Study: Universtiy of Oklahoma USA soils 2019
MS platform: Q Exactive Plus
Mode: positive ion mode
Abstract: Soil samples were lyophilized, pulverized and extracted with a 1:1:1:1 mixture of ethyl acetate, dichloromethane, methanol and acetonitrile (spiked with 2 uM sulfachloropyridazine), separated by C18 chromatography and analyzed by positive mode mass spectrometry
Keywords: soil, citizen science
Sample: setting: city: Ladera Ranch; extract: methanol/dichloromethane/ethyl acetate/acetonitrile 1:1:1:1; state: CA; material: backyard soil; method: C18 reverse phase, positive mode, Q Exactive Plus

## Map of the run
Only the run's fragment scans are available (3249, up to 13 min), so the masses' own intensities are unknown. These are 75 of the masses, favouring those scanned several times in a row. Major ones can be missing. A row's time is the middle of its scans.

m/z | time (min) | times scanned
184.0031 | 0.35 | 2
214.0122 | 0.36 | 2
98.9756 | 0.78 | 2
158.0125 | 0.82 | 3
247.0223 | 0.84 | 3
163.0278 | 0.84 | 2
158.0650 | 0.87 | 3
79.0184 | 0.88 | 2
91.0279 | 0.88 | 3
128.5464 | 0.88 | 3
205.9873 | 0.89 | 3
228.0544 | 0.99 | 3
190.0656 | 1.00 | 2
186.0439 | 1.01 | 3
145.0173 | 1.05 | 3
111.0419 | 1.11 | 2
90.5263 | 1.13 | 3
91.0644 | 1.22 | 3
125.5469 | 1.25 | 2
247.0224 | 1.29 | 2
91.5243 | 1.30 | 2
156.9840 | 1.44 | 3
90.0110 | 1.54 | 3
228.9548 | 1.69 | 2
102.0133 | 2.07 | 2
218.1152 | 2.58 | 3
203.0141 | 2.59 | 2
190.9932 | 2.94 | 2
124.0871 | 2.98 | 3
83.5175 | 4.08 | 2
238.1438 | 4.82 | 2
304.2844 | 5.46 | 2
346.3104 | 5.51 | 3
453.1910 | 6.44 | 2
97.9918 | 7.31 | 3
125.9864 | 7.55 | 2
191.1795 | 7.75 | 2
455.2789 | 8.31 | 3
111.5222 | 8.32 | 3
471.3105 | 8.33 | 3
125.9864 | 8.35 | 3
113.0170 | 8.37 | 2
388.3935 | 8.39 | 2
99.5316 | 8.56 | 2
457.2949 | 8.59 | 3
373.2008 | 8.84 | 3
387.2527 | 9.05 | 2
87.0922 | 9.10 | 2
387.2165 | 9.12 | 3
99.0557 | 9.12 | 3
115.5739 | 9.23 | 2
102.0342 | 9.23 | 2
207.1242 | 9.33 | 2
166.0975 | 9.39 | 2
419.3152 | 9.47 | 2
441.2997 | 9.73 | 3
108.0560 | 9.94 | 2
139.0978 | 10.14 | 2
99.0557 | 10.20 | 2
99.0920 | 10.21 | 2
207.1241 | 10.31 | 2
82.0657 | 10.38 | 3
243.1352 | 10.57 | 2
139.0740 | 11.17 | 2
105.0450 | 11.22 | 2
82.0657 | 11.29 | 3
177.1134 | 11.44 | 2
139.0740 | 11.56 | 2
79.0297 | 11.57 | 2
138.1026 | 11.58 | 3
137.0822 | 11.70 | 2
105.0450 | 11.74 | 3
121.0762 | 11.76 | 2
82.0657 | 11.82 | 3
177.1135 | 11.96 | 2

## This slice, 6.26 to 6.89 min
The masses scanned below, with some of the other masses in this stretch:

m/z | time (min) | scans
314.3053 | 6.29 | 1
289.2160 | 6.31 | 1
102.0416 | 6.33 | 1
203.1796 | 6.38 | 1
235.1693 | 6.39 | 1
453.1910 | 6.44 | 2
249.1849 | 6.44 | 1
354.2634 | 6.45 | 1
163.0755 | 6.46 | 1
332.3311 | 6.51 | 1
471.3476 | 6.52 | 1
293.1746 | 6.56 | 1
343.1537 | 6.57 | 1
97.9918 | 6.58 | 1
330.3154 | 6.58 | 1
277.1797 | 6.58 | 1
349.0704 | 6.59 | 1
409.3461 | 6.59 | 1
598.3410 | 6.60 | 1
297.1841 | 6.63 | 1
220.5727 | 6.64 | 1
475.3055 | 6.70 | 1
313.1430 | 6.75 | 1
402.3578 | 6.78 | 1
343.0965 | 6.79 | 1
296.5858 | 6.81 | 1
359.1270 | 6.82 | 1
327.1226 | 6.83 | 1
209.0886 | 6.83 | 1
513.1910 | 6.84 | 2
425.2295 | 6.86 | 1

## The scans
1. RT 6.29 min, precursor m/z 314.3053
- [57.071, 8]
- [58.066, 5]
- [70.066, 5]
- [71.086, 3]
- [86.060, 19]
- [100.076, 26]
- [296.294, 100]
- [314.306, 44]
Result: C19H40NO2+; most likely C19H39NO2 as [M+H]+. No structure assigned. Estimated probability 0.88.
Peak assignments:
  m/z 57.071 C4H9+
  m/z 58.066 C3H8N+
  m/z 70.066 C4H8N+
  m/z 86.060 C4H8NO+
  m/z 100.076 C5H10NO+
  m/z 296.294 C19H38NO+ loss of H2O
  m/z 314.306 precursor

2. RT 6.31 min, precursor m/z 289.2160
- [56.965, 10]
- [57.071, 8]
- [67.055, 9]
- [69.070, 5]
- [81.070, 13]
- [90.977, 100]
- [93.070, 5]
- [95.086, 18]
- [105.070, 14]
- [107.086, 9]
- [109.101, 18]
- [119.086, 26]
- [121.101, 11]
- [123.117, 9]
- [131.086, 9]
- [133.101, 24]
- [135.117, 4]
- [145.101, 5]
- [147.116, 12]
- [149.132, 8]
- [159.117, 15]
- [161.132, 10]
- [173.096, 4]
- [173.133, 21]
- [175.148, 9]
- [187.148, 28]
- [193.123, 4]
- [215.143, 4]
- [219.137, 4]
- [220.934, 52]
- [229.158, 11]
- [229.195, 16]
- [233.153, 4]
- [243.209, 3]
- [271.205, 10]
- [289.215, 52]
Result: Ion formula C19H29O2+; adduct and structure open. Estimated probability 0.99.
Peak assignments:
  m/z 57.071 C4H9+
  m/z 67.055 C5H7+
  m/z 69.070 C5H9+
  m/z 81.070 C6H9+
  m/z 93.070 C7H9+ loss of C12H20O2
  m/z 95.086 C7H11+ loss of C12H18O2
  m/z 105.070 C8H9+ loss of C11H20O2
  m/z 107.086 C8H11+ loss of C11H18O2
  m/z 109.101 C8H13+ loss of C11H16O2
  m/z 119.086 C9H11+ loss of C10H18O2
  m/z 121.101 C9H13+ loss of C10H16O2
  m/z 123.117 C9H15+ loss of C10H14O2
  m/z 131.086 C10H11+ loss of C9H18O2
  m/z 133.101 C10H13+ loss of C9H16O2
  m/z 135.117 C10H15+ loss of C9H14O2
  m/z 145.101 C11H13+ loss of C8H16O2
  m/z 147.116 C11H15+ loss of C8H14O2
  m/z 149.132 C11H17+ loss of C8H12O2
  m/z 159.117 C12H15+ loss of C7H14O2
  m/z 161.132 C12H17+ loss of C7H12O2
  m/z 173.096 C12H13O+ loss of C7H16O
  m/z 173.133 C13H17+ loss of C6H12O2
  m/z 175.148 C13H19+ loss of C6H10O2
  m/z 187.148 C14H19+ loss of C5H10O2
  m/z 219.137 C14H19O2+ loss of C5H10
  m/z 229.158 C16H21O+ loss of C3H8O
  m/z 229.195 C17H25+ loss of C2H4O2
  m/z 233.153 C15H21O2+ loss of C4H8
  m/z 271.205 C19H27O+ loss of H2O
  m/z 289.215 precursor

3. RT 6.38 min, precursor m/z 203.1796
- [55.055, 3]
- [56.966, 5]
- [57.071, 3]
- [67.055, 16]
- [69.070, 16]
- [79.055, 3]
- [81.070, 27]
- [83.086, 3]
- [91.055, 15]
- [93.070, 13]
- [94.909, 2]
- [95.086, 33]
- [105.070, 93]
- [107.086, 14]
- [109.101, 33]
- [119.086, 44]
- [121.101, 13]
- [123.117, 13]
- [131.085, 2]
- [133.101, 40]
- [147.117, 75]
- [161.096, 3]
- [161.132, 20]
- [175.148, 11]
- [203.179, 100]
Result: Ion formula C15H23+; adduct and structure open. Estimated probability 1.00.
Peak assignments:
  m/z 67.055 C5H7+ loss of C10H16
  m/z 69.070 C5H9+ loss of C10H14
  m/z 81.070 C6H9+ loss of C9H14
  m/z 91.055 C7H7+ loss of C8H16
  m/z 93.070 C7H9+ loss of C8H14
  m/z 95.086 C7H11+ loss of C8H12
  m/z 105.070 C8H9+ loss of C7H14
  m/z 107.086 C8H11+ loss of C7H12
  m/z 109.101 C8H13+ loss of C7H10
  m/z 119.086 C9H11+ loss of C6H12
  m/z 121.101 C9H13+ loss of C6H10
  m/z 123.117 C9H15+ loss of C6H8
  m/z 133.101 C10H13+ loss of C5H10
  m/z 147.117 C11H15+ loss of C4H8
  m/z 161.132 C12H17+ loss of C3H6
  m/z 175.148 C13H19+ loss of C2H4
  m/z 203.179 precursor

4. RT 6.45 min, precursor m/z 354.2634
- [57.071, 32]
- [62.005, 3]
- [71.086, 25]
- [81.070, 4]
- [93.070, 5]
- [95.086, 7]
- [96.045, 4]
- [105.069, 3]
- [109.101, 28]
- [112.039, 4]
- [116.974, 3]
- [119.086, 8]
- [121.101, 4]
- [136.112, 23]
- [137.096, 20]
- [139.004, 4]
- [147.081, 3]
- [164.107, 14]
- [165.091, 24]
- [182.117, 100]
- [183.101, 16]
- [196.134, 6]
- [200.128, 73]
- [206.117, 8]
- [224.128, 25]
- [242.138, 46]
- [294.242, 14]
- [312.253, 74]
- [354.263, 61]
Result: Ion formula C20H36NO4+; adduct and structure open. Estimated probability 1.00.
Peak assignments:
  m/z 57.071 C4H9+
  m/z 71.086 C5H11+
  m/z 81.070 C6H9+
  m/z 93.070 C7H9+
  m/z 95.086 C7H11+
  m/z 96.045 C5H6NO+
  m/z 109.101 C8H13+
  m/z 119.086 C9H11+
  m/z 136.112 C9H14N+
  m/z 137.096 C9H13O+
  m/z 164.107 C10H14NO+ loss of C10H22O3
  m/z 165.091 C10H13O2+ loss of C10H23NO2
  m/z 182.117 C10H16NO2+ loss of C10H20O2
  m/z 183.101 C10H15O3+ loss of C10H21NO
  m/z 196.134 C11H18NO2+ loss of C9H18O2
  m/z 200.128 C10H18NO3+ loss of C10H18O
  m/z 224.128 C12H18NO3+ loss of C8H18O
  m/z 242.138 C12H20NO4+ loss of C8H16
  m/z 294.242 C18H32NO2+ loss of C2H4O2
  m/z 312.253 C18H34NO3+ loss of C2H2O
  m/z 354.263 precursor

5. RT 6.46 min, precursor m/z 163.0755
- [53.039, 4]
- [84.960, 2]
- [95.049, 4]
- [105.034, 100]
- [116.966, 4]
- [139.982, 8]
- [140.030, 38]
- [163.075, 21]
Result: Ion formula C10H11O2+; adduct and structure open. Estimated probability 0.94.
Ranked candidates:
  3-hydroxypropyl benzoate, O=C(OCCCO)c1ccccc1 as [M+H-H2O]+ (5%)
  Benzoylacetone, CC(=O)CC(=O)c1ccccc1 as [M+H]+ (5%)
  Allyl benzoate, C=CCOC(=O)c1ccccc1 as [M+H]+ (4%)
  other (86%)
Peak assignments:
  m/z 53.039 C4H5+ loss of C6H6O2
  m/z 95.049 C6H7O+ loss of C4H4O
  m/z 105.034 C7H5O+ loss of C3H6O
  m/z 163.075 precursor

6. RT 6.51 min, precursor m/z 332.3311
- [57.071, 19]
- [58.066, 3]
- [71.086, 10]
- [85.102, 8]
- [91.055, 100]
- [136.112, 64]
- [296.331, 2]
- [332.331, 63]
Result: Ion formula C23H42N+; adduct and structure open. Estimated probability 1.00.
Peak assignments:
  m/z 57.071 C4H9+
  m/z 71.086 C5H11+
  m/z 85.102 C6H13+
  m/z 91.055 C7H7+
  m/z 136.112 C9H14N+ loss of C14H28
  m/z 332.331 precursor

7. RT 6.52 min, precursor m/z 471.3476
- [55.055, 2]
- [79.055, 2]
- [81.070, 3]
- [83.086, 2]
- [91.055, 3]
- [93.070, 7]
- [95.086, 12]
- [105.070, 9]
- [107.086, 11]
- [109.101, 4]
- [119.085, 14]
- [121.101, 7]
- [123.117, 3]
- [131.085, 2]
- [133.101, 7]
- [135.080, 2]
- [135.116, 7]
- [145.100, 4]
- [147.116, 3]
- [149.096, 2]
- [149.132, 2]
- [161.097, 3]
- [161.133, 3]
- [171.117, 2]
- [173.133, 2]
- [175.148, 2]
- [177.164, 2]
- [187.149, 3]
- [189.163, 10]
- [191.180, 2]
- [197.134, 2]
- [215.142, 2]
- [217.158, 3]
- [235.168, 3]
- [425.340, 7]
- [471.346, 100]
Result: C30H46O4, [M+H]+: enoxolone or an isomer (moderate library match). CC1(C(=O)O)CCC2(C)CCC3(C)C(=CC(=O)C4C5(C)CCC(O)C(C)(C)C5CCC43C)C2C1 Alternative with the same formula: CC1(C(=O)O)CCC2(C)CCC3(C)C(=C2C1)CC(=O)C1C2(C)CCC(O)C(C)(C)C2CCC13C.
Peak assignments:
  m/z 55.055 C4H7+
  m/z 79.055 C6H7+
  m/z 81.070 C6H9+
  m/z 91.055 C7H7+
  m/z 93.070 C7H9+
  m/z 95.086 C7H11+
  m/z 105.070 C8H9+
  m/z 107.086 C8H11+
  m/z 109.101 C8H13+
  m/z 119.085 C9H11+
  m/z 121.101 C9H13+
  m/z 123.117 C9H15+
  m/z 133.101 C10H13+
  m/z 135.080 C9H11O+
  m/z 147.116 C11H15+
  m/z 149.096 C10H13O+
  m/z 149.132 C11H17+
  m/z 161.097 C11H13O+
  m/z 161.133 C12H17+
  m/z 173.133 C13H17+
  m/z 175.148 C13H19+
  m/z 177.164 C13H21+
  m/z 187.149 C14H19+
  m/z 189.163 C14H21+
  m/z 471.346 precursor

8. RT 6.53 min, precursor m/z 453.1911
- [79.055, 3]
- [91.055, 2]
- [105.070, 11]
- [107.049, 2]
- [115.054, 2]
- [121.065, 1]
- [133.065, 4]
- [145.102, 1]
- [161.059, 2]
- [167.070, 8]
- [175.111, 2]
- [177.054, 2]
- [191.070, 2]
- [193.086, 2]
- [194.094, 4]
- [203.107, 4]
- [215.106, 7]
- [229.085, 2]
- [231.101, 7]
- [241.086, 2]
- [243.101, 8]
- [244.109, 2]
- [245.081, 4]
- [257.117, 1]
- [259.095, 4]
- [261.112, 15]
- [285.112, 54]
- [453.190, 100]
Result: Tentative composition C26H29O7+. Estimated probability 0.61.
Peak assignments:
  m/z 79.055 C6H7+
  m/z 105.070 C8H9+
  m/z 133.065 C9H9O+
  m/z 167.070 C9H11O3+
  m/z 175.111 C12H15O+
  m/z 191.070 C11H11O3+
  m/z 193.086 C11H13O3+
  m/z 203.107 C13H15O2+
  m/z 215.106 C14H15O2+
  m/z 231.101 C14H15O3+
  m/z 241.086 C15H13O3+
  m/z 243.101 C15H15O3+
  m/z 245.081 C14H13O4+
  m/z 261.112 C15H17O4+ loss of C11H12O3
  m/z 285.112 C17H17O4+ loss of C9H12O3
  m/z 453.190 precursor

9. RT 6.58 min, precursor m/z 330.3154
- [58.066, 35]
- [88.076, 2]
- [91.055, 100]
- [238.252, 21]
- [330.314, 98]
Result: Ion formula C23H40N+; adduct and structure open. Estimated probability 1.00.
Peak assignments:
  m/z 58.066 C3H8N+
  m/z 91.055 C7H7+
  m/z 238.252 C16H32N+ loss of C7H8
  m/z 330.314 precursor

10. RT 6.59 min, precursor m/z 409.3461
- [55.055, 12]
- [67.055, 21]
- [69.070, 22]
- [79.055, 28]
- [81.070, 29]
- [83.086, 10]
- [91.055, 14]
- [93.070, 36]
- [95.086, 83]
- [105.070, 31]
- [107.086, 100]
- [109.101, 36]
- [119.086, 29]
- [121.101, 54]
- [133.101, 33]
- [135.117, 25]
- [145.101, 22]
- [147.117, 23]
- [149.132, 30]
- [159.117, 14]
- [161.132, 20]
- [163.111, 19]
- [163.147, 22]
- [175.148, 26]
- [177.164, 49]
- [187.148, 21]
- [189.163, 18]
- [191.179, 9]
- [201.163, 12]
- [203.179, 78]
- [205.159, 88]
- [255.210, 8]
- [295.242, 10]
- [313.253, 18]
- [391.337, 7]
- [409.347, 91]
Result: Level 3: related to the [M+H-H2O]+ ion of Katonic acid, CC1(C(=O)O)CCC2(C)CCC3(C)C(=CCC4C5(C)CCC(O)C(C)(C)C5CCC43C)C2C1, with -CH2O (-30.0106 Da). Ion formula C29H45O+. The scaffold is a hypothesis.
Peak assignments:
  m/z 55.055 C4H7+
  m/z 67.055 C5H7+
  m/z 69.070 C5H9+
  m/z 79.055 C6H7+
  m/z 81.070 C6H9+
  m/z 83.086 C6H11+
  m/z 91.055 C7H7+
  m/z 93.070 C7H9+
  m/z 95.086 C7H11+
  m/z 105.070 C8H9+
  m/z 107.086 C8H11+
  m/z 109.101 C8H13+
  m/z 119.086 C9H11+
  m/z 121.101 C9H13+
  m/z 133.101 C10H13+
  m/z 135.117 C10H15+
  m/z 145.101 C11H13+
  m/z 147.117 C11H15+
  m/z 149.132 C11H17+
  m/z 159.117 C12H15+
  m/z 161.132 C12H17+
  m/z 175.148 C13H19+
  m/z 177.164 C13H21+
  m/z 187.148 C14H19+
  m/z 189.163 C14H21+
  m/z 191.179 C14H23+
  m/z 201.163 C15H21+
  m/z 203.179 C15H23+
  m/z 205.159 C14H21O+
  m/z 409.347 precursor

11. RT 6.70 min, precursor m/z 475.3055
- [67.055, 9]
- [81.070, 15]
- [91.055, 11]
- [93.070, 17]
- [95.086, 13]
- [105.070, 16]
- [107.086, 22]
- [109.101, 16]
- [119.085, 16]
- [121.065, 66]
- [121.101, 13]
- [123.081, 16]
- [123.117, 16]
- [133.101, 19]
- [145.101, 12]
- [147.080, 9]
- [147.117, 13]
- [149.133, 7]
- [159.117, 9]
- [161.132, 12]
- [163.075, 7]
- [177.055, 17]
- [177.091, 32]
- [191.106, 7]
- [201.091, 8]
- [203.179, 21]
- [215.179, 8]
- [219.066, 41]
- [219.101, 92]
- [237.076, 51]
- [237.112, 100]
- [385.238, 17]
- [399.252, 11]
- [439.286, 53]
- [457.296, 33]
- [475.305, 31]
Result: Ion formula C28H43O6+; adduct and structure open. Estimated probability 0.98.
Peak assignments:
  m/z 67.055 C5H7+
  m/z 81.070 C6H9+
  m/z 91.055 C7H7+
  m/z 93.070 C7H9+
  m/z 95.086 C7H11+
  m/z 105.070 C8H9+
  m/z 107.086 C8H11+
  m/z 109.101 C8H13+
  m/z 119.085 C9H11+
  m/z 121.065 C8H9O+
  m/z 121.101 C9H13+
  m/z 123.081 C8H11O+
  m/z 123.117 C9H15+
  m/z 133.101 C10H13+
  m/z 145.101 C11H13+
  m/z 147.080 C10H11O+
  m/z 147.117 C11H15+
  m/z 149.133 C11H17+
  m/z 159.117 C12H15+
  m/z 161.132 C12H17+
  m/z 163.075 C10H11O2+
  m/z 177.055 C10H9O3+
  m/z 177.091 C11H13O2+
  m/z 201.091 C13H13O2+
  m/z 203.179 C15H23+
  m/z 219.066 C12H11O4+
  m/z 219.101 C13H15O3+
  m/z 237.076 C12H13O5+
  m/z 237.112 C13H17O4+
  m/z 385.238 C24H33O4+ loss of C4H10O2
  m/z 399.252 C25H35O4+ loss of C3H8O2
  m/z 439.286 C28H39O4+ loss of 2 H2O
  m/z 457.296 C28H41O5+ loss of H2O
  m/z 475.305 precursor

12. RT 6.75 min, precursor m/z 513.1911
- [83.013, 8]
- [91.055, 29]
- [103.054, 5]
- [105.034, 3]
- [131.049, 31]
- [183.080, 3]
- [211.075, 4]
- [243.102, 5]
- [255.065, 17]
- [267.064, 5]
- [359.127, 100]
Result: C31H29O7+; most likely C31H28O7 as [M+H]+. No structure assigned. Estimated probability 0.97.
Ranked candidates for C31H28O7 [M+H]+:
  COc1cc(O)c(C(c2ccccc2)c2c(O)c(C)c(O)c3c2OC(c2ccccc2)CC3=O)c(O)c1C (10%)
  other (90%)
Peak assignments:
  m/z 83.013 C4H3O2+
  m/z 91.055 C7H7+
  m/z 103.054 C8H7+
  m/z 131.049 C9H7O+
  m/z 243.102 C15H15O3+
  m/z 255.065 C15H11O4+
  m/z 267.064 C16H11O4+
  m/z 359.127 C23H19O4+ loss of C8H10O3

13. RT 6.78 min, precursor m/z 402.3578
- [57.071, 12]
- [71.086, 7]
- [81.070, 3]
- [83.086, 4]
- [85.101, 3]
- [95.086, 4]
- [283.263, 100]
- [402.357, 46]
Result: Ion formula C23H48NO4+; adduct and structure open. Estimated probability 0.99.
Peak assignments:
  m/z 57.071 C4H9+
  m/z 71.086 C5H11+
  m/z 95.086 C7H11+
  m/z 283.263 C18H35O2+ loss of C5H13NO2
  m/z 402.357 precursor

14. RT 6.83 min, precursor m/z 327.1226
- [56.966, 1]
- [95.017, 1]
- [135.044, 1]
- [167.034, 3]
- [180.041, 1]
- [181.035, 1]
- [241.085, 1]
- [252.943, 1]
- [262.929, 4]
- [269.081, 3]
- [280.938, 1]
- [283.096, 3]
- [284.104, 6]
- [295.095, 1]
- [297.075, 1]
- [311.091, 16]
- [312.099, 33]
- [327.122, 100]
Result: Ion formula C19H19O5+; adduct and structure open. Estimated probability 1.00.
Peak assignments:
  m/z 167.034 C8H7O4+ loss of C11H12O
  m/z 269.081 C16H13O4+ loss of C3H6O
  m/z 283.096 C17H15O4+ loss of C2H4O
  m/z 284.104 C17H16O4+•
  m/z 311.091 C18H15O5+ loss of CH4
  m/z 312.099 C18H16O5+•
  m/z 327.122 precursor

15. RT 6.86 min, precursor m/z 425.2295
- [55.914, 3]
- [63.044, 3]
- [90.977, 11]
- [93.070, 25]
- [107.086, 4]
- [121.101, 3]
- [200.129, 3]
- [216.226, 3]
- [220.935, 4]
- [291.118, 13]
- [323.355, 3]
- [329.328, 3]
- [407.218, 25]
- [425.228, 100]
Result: Tentative composition C24H34NaO5+. Estimated probability 0.80.
Peak assignments:
  m/z 63.044 C2H7O2+
  m/z 93.070 C7H9+
  m/z 107.086 C8H11+
  m/z 121.101 C9H13+
  m/z 407.218 C24H32NaO4+ loss of H2O
  m/z 425.228 precursor

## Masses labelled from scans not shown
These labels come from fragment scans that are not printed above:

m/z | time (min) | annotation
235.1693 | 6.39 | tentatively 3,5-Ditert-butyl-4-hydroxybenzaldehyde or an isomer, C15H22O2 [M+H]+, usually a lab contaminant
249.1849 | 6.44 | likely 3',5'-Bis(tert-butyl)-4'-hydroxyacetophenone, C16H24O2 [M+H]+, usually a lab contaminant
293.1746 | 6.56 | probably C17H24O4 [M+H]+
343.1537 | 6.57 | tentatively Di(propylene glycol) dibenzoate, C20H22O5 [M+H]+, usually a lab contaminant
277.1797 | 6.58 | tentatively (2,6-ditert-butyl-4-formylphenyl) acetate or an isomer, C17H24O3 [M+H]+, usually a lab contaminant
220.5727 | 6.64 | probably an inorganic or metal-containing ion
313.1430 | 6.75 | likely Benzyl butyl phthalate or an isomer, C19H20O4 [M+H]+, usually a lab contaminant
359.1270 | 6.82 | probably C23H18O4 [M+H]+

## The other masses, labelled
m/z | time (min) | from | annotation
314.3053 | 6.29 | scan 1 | probably C19H39NO2 [M+H]+
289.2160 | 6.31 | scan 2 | C19H29O2+
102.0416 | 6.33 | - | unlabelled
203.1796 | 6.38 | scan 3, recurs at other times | C15H23+ (perhaps background, or a peak's tail)
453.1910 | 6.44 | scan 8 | tentatively C26H29O7+
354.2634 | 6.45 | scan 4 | C20H36NO4+
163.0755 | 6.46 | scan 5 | C10H11O2+
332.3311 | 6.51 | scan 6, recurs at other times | C23H42N+ (perhaps background, or a peak's tail)
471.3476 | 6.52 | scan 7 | tentatively enoxolone or an isomer, C30H46O4 [M+H]+
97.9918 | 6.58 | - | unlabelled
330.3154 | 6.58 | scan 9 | C23H40N+
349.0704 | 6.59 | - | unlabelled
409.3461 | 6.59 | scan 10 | C29H45O+
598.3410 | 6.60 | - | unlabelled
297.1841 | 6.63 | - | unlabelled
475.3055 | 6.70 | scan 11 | C28H43O6+
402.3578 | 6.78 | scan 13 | C23H48NO4+
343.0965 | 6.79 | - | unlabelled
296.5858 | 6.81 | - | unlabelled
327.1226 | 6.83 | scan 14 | C19H19O5+
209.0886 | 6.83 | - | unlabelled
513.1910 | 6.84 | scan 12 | probably C31H28O7 [M+H]+
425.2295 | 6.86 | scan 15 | tentatively C24H34NaO5+